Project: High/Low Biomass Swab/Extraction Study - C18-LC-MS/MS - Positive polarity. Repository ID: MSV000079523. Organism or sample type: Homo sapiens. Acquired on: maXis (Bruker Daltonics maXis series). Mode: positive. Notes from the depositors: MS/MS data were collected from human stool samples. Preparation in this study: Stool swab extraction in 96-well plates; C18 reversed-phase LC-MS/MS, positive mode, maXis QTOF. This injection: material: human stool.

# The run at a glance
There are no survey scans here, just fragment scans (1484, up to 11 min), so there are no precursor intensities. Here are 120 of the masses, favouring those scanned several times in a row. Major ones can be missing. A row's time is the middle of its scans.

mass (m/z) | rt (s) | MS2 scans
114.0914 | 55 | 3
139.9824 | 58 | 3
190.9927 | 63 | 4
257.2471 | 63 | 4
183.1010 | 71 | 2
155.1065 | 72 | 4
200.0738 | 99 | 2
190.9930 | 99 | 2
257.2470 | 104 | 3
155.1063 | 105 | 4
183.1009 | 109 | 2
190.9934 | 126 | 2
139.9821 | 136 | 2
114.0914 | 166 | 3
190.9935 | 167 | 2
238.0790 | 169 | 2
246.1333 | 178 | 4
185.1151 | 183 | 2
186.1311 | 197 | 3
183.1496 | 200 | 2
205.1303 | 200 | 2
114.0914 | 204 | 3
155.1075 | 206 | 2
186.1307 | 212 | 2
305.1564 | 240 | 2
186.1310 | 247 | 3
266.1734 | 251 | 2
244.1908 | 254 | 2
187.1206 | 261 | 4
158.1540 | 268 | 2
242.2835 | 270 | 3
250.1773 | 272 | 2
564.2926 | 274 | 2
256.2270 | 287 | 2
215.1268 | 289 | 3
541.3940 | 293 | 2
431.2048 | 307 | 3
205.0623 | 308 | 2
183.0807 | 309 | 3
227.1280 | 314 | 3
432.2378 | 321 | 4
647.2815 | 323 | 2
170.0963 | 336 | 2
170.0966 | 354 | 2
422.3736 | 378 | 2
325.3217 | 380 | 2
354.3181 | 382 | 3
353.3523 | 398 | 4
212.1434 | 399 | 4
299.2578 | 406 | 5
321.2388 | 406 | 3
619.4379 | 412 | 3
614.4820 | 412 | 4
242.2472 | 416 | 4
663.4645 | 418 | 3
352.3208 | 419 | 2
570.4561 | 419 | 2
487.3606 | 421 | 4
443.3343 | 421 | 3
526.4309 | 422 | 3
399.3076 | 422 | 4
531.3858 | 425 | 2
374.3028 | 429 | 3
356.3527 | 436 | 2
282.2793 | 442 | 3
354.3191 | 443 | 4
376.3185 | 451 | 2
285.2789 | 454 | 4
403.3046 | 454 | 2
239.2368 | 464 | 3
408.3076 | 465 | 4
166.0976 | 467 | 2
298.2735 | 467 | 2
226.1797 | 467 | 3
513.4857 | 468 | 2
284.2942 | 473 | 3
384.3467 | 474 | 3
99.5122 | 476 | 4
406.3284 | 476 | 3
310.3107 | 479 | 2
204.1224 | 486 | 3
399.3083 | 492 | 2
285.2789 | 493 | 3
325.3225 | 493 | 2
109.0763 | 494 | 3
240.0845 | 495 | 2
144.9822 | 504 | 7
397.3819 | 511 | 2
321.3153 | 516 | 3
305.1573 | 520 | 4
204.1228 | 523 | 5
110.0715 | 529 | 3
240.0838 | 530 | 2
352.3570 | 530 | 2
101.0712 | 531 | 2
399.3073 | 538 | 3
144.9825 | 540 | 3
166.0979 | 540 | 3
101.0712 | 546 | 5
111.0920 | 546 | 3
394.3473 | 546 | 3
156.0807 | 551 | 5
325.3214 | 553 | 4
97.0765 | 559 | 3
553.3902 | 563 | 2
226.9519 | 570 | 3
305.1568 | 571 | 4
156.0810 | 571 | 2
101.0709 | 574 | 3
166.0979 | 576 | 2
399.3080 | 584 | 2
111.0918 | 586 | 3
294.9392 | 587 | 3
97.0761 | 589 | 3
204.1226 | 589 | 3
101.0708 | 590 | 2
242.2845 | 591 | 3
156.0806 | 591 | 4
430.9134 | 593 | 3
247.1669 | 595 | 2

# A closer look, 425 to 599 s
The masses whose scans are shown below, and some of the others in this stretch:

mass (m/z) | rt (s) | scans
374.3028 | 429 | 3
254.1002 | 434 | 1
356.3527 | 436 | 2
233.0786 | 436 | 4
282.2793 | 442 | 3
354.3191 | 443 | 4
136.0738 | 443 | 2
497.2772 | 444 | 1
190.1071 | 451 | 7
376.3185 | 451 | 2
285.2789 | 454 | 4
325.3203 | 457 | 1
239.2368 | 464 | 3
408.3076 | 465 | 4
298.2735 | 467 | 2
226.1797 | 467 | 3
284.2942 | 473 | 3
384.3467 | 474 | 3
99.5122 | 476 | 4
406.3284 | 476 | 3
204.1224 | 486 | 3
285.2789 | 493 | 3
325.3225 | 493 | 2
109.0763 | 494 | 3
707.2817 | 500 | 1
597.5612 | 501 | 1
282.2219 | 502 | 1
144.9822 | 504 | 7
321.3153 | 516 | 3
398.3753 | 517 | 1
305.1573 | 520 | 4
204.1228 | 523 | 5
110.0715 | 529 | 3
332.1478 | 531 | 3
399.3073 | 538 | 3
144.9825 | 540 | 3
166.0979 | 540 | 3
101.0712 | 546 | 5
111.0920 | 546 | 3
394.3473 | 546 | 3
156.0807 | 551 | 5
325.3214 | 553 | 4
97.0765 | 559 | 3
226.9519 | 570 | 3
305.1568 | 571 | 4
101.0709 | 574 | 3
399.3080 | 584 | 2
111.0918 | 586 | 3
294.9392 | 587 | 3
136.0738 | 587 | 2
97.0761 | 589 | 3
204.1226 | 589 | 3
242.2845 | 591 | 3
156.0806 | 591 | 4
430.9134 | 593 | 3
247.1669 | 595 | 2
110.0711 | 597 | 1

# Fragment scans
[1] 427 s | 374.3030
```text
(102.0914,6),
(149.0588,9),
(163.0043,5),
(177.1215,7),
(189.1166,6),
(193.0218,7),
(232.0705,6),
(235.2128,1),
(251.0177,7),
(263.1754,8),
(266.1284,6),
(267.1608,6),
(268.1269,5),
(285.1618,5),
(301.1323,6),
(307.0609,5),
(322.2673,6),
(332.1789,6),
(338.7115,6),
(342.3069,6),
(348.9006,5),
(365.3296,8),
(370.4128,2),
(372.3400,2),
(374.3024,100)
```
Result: Best ion formula, uncertain: C22H41NNaO2+. This ion alone may not settle the call.

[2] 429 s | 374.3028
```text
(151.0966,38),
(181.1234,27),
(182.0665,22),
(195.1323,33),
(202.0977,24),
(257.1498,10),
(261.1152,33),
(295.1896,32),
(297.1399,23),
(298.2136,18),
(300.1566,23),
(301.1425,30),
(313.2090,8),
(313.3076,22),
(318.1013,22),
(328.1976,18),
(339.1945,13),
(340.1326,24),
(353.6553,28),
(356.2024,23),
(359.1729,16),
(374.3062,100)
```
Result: Best ion formula, uncertain: C22H41NNaO2+. This ion alone may not settle the call. Some main peaks are unassigned, so the spectrum may be mixed.

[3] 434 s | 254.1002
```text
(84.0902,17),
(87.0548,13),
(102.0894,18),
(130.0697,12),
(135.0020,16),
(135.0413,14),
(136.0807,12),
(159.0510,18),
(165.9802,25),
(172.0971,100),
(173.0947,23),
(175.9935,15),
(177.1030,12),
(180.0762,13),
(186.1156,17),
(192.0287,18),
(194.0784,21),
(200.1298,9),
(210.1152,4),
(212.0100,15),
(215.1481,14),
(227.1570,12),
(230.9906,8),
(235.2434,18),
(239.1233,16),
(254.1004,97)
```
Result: Losses from the precursor: C2H4O2 to 194.0784. Fragments with one fitting formula: 87.0548 C3H7N2O+.

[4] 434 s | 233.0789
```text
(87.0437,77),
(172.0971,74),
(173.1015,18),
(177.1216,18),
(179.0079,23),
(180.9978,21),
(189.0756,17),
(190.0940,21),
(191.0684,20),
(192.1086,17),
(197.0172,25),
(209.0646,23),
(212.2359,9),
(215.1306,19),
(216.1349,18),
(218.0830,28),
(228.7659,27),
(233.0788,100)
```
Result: Losses from the precursor: C2H2O to 191.0684. Fragments with one fitting formula: 87.0437 C4H7O2+.

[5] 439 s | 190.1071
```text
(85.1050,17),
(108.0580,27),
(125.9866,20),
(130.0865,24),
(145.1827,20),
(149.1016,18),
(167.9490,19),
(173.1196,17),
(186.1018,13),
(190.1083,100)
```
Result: Best ion formula, uncertain: C8H16NO4+. A better scan would help confirm this.

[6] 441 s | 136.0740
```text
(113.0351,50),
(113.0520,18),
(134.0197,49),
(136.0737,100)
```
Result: Best ion formula, uncertain: C6H11NNaO+. A better scan would help confirm this. Some main peaks are unassigned, so the spectrum may be mixed.

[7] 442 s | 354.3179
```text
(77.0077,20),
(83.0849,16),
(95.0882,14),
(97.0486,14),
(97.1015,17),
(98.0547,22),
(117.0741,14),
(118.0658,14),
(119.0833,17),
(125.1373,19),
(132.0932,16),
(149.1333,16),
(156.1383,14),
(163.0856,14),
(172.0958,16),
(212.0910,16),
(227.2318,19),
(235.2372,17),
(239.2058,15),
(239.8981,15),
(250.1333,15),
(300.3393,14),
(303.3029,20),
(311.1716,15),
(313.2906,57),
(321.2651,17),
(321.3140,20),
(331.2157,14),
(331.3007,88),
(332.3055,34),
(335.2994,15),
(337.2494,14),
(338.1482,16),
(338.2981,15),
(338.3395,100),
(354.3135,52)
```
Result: Fragments with one fitting formula: 149.1333 C11H17+, 118.0658 C8H8N+, 97.1015 C7H13+, 83.0849 C6H11+.

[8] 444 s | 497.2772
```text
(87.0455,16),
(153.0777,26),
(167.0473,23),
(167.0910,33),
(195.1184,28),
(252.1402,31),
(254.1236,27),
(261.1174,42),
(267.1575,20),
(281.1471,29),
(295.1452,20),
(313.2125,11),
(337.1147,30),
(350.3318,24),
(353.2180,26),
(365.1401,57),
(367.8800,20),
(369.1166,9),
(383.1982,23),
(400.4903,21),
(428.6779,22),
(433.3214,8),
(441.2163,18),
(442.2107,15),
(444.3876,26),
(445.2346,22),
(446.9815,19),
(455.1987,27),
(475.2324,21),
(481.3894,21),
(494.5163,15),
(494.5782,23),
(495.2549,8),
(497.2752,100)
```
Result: Losses from the precursor: C4H8 to 441.2163. Fragments with one fitting formula: 87.0455 C4H7O2+.

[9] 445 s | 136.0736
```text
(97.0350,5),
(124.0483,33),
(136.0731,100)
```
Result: Best ion formula, uncertain: C6H11NNaO+. A better scan would help confirm this.

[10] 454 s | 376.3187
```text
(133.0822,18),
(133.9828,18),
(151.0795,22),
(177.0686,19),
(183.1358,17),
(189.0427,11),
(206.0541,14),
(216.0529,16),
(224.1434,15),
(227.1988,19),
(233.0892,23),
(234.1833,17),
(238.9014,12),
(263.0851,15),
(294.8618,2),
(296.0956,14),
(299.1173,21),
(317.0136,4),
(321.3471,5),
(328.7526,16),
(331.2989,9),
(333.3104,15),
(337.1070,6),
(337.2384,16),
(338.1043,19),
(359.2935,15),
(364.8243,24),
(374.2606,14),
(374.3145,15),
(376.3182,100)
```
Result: Losses from the precursor: NH3 to 359.2935, HNCO to 333.3104, CH3NO to 331.2989.

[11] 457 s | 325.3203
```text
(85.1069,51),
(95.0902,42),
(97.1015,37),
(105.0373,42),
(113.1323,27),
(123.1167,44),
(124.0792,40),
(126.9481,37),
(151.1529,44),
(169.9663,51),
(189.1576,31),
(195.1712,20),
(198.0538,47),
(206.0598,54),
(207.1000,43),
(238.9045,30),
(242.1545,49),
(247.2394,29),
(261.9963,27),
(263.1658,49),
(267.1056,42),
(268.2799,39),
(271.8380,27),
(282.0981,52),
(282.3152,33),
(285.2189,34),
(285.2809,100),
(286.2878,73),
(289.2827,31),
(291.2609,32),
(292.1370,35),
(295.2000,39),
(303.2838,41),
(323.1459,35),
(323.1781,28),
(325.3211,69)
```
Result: Losses from the precursor: HNCO to 282.3152. Fragments with one fitting formula: 113.1323 C8H17+, 97.1015 C7H13+.

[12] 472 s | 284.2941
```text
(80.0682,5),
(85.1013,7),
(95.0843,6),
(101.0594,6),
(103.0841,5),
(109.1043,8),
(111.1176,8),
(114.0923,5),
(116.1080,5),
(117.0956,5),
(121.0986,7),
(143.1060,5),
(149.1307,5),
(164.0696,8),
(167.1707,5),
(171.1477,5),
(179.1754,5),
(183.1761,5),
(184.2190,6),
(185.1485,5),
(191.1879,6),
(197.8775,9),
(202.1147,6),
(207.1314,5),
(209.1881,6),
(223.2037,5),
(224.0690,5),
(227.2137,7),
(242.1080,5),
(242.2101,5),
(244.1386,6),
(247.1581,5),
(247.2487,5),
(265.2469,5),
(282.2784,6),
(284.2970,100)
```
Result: Best ion formula, uncertain: C18H38NO+. A better scan would help confirm this.

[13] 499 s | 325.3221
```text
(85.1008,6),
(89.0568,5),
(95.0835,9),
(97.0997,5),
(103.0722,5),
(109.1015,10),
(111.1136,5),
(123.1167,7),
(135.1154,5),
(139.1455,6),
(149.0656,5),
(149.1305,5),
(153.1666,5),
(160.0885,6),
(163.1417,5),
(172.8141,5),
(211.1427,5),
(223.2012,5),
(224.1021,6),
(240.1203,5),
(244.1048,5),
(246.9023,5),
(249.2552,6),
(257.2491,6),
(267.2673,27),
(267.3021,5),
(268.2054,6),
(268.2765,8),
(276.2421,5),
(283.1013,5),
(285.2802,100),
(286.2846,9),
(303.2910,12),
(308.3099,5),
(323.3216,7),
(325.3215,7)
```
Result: Fragments with one fitting formula: 109.1015 C8H13+, 85.1008 C6H13+.

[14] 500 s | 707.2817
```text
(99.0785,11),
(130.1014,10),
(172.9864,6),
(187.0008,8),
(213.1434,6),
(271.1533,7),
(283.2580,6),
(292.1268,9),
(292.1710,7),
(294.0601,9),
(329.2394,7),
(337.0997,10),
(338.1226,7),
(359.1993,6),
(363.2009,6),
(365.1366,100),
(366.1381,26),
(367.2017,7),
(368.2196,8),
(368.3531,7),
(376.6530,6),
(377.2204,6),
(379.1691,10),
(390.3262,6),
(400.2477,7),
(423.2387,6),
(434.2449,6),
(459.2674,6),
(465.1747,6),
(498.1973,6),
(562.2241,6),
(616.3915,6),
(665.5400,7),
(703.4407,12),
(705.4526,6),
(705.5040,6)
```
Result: Tentatively Di(propylene glycol) dibenzoate, CC(COCC(C)OC(=O)c1ccccc1)OC(=O)c1ccccc1 (C20H22O5, [2M+Na]+). This ion alone may not settle the call. Estimated probability 0.51.
Fragment ions:
  367.2017 C25H28NaO+
  377.2204 C18H33O8+

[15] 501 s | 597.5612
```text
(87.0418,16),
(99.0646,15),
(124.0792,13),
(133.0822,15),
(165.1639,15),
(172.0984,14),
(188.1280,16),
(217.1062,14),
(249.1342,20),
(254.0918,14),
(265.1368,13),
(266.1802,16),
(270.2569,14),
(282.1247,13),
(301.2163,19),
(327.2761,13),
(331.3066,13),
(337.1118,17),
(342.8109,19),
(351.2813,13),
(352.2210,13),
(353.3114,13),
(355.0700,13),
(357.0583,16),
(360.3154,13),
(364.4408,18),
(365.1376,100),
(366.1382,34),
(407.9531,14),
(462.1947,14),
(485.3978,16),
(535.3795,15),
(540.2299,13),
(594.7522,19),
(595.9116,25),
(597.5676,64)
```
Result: Fragments with one fitting formula: 165.1639 C12H21+.

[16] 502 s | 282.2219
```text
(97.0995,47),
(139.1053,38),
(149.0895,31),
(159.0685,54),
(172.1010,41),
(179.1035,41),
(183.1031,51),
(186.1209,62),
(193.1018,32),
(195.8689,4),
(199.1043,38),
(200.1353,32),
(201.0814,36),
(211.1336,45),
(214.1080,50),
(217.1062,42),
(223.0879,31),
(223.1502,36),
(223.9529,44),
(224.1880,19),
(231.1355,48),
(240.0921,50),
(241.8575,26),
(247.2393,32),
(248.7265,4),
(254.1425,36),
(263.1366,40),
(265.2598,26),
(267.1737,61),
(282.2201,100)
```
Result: Best ion formula, uncertain: C20H28N+. Some main peaks are unassigned, so the spectrum may be mixed.

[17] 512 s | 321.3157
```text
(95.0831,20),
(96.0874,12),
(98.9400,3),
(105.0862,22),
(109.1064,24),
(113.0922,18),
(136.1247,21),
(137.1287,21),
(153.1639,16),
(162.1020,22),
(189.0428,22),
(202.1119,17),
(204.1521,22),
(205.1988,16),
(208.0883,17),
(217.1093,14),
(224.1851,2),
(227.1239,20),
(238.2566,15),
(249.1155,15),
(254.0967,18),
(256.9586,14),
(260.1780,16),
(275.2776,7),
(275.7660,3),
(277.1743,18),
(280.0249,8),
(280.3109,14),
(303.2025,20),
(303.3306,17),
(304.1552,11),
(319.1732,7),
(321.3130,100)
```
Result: Best ion formula, uncertain: C22H41O+. This ion alone may not settle the call. Some main peaks are unassigned, so the spectrum may be mixed.

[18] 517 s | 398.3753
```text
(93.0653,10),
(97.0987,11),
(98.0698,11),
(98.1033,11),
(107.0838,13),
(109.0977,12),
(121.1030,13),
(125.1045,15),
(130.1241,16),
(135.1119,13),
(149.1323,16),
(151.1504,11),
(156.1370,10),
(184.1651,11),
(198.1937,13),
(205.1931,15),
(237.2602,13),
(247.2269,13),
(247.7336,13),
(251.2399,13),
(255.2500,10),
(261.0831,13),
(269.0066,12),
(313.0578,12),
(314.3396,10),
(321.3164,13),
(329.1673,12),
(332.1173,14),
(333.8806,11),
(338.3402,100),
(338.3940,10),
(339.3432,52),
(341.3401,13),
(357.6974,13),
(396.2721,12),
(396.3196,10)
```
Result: Fragments with one fitting formula: 135.1119 C5H15N2O2+, 130.1241 C7H16NO+.

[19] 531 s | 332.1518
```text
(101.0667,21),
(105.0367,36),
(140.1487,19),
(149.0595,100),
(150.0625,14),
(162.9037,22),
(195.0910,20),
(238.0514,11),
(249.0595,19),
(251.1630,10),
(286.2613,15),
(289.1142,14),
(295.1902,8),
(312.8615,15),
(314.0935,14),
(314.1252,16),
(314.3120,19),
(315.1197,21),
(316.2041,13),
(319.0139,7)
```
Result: Best ion formula, uncertain: C18H22NO5+. A better scan would help confirm this. Some main peaks are unassigned, so the spectrum may be mixed.

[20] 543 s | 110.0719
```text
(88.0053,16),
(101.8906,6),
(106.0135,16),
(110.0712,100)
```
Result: Best ion formula, uncertain: C5H8N3+. A better scan would help confirm this.

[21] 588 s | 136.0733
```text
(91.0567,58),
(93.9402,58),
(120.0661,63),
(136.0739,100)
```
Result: Composition C6H11NNaO+; not identified further. This ion alone may not settle the call.

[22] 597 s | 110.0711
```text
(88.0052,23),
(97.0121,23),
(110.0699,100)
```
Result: Composition C5H8N3+; not identified further. A better scan would help confirm this.

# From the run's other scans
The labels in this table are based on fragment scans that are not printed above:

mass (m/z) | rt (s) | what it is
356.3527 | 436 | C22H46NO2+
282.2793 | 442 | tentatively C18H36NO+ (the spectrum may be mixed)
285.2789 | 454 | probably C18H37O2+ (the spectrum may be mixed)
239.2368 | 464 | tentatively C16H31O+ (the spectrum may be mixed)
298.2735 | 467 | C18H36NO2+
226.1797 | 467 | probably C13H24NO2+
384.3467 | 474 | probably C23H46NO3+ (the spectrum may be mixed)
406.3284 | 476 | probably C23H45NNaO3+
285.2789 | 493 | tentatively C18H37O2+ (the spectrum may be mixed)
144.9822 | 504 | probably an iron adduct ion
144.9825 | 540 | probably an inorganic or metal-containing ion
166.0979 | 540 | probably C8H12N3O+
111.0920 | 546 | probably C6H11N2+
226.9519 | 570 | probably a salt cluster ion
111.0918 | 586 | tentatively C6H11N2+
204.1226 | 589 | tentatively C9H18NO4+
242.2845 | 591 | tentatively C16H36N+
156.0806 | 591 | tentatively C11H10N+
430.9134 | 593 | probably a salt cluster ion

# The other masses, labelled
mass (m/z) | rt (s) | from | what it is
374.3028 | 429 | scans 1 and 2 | tentatively C22H41NNaO2+
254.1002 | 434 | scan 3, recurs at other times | unlabelled (perhaps background, or a peak's tail)
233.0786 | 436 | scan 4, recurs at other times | unlabelled (perhaps background, or a peak's tail)
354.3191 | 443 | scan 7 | unlabelled
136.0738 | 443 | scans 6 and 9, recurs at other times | tentatively C6H11NNaO+ (the spectrum may be mixed) (perhaps background, or a peak's tail)
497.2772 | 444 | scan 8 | unlabelled
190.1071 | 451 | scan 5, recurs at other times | tentatively C8H16NO4+ (perhaps background, or a peak's tail)
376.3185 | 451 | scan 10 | unlabelled
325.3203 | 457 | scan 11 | unlabelled
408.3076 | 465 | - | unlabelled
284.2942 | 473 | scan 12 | tentatively C18H38NO+
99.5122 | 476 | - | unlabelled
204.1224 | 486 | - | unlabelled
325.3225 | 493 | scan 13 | unlabelled
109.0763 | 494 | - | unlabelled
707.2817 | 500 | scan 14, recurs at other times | tentatively Di(propylene glycol) dibenzoate, C20H22O5 [2M+Na]+, usually a lab contaminant (perhaps background, or a peak's tail)
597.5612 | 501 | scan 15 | unlabelled
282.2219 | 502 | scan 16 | tentatively C20H28N+ (the spectrum may be mixed)
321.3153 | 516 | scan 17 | tentatively C22H41O+ (the spectrum may be mixed)
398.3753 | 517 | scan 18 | unlabelled
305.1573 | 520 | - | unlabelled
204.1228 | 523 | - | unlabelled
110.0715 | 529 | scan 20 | tentatively C5H8N3+
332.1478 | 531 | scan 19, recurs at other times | tentatively C18H22NO5+ (the spectrum may be mixed) (perhaps background, or a peak's tail)
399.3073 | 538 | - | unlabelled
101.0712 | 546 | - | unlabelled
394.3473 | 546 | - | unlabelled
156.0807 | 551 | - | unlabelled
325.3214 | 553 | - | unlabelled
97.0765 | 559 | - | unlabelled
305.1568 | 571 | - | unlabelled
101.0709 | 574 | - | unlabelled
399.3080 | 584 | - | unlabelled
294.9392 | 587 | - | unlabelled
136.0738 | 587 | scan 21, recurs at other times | probably C6H11NNaO+ (perhaps background, or a peak's tail)
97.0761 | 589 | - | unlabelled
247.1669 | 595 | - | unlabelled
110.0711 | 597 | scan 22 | probably C5H8N3+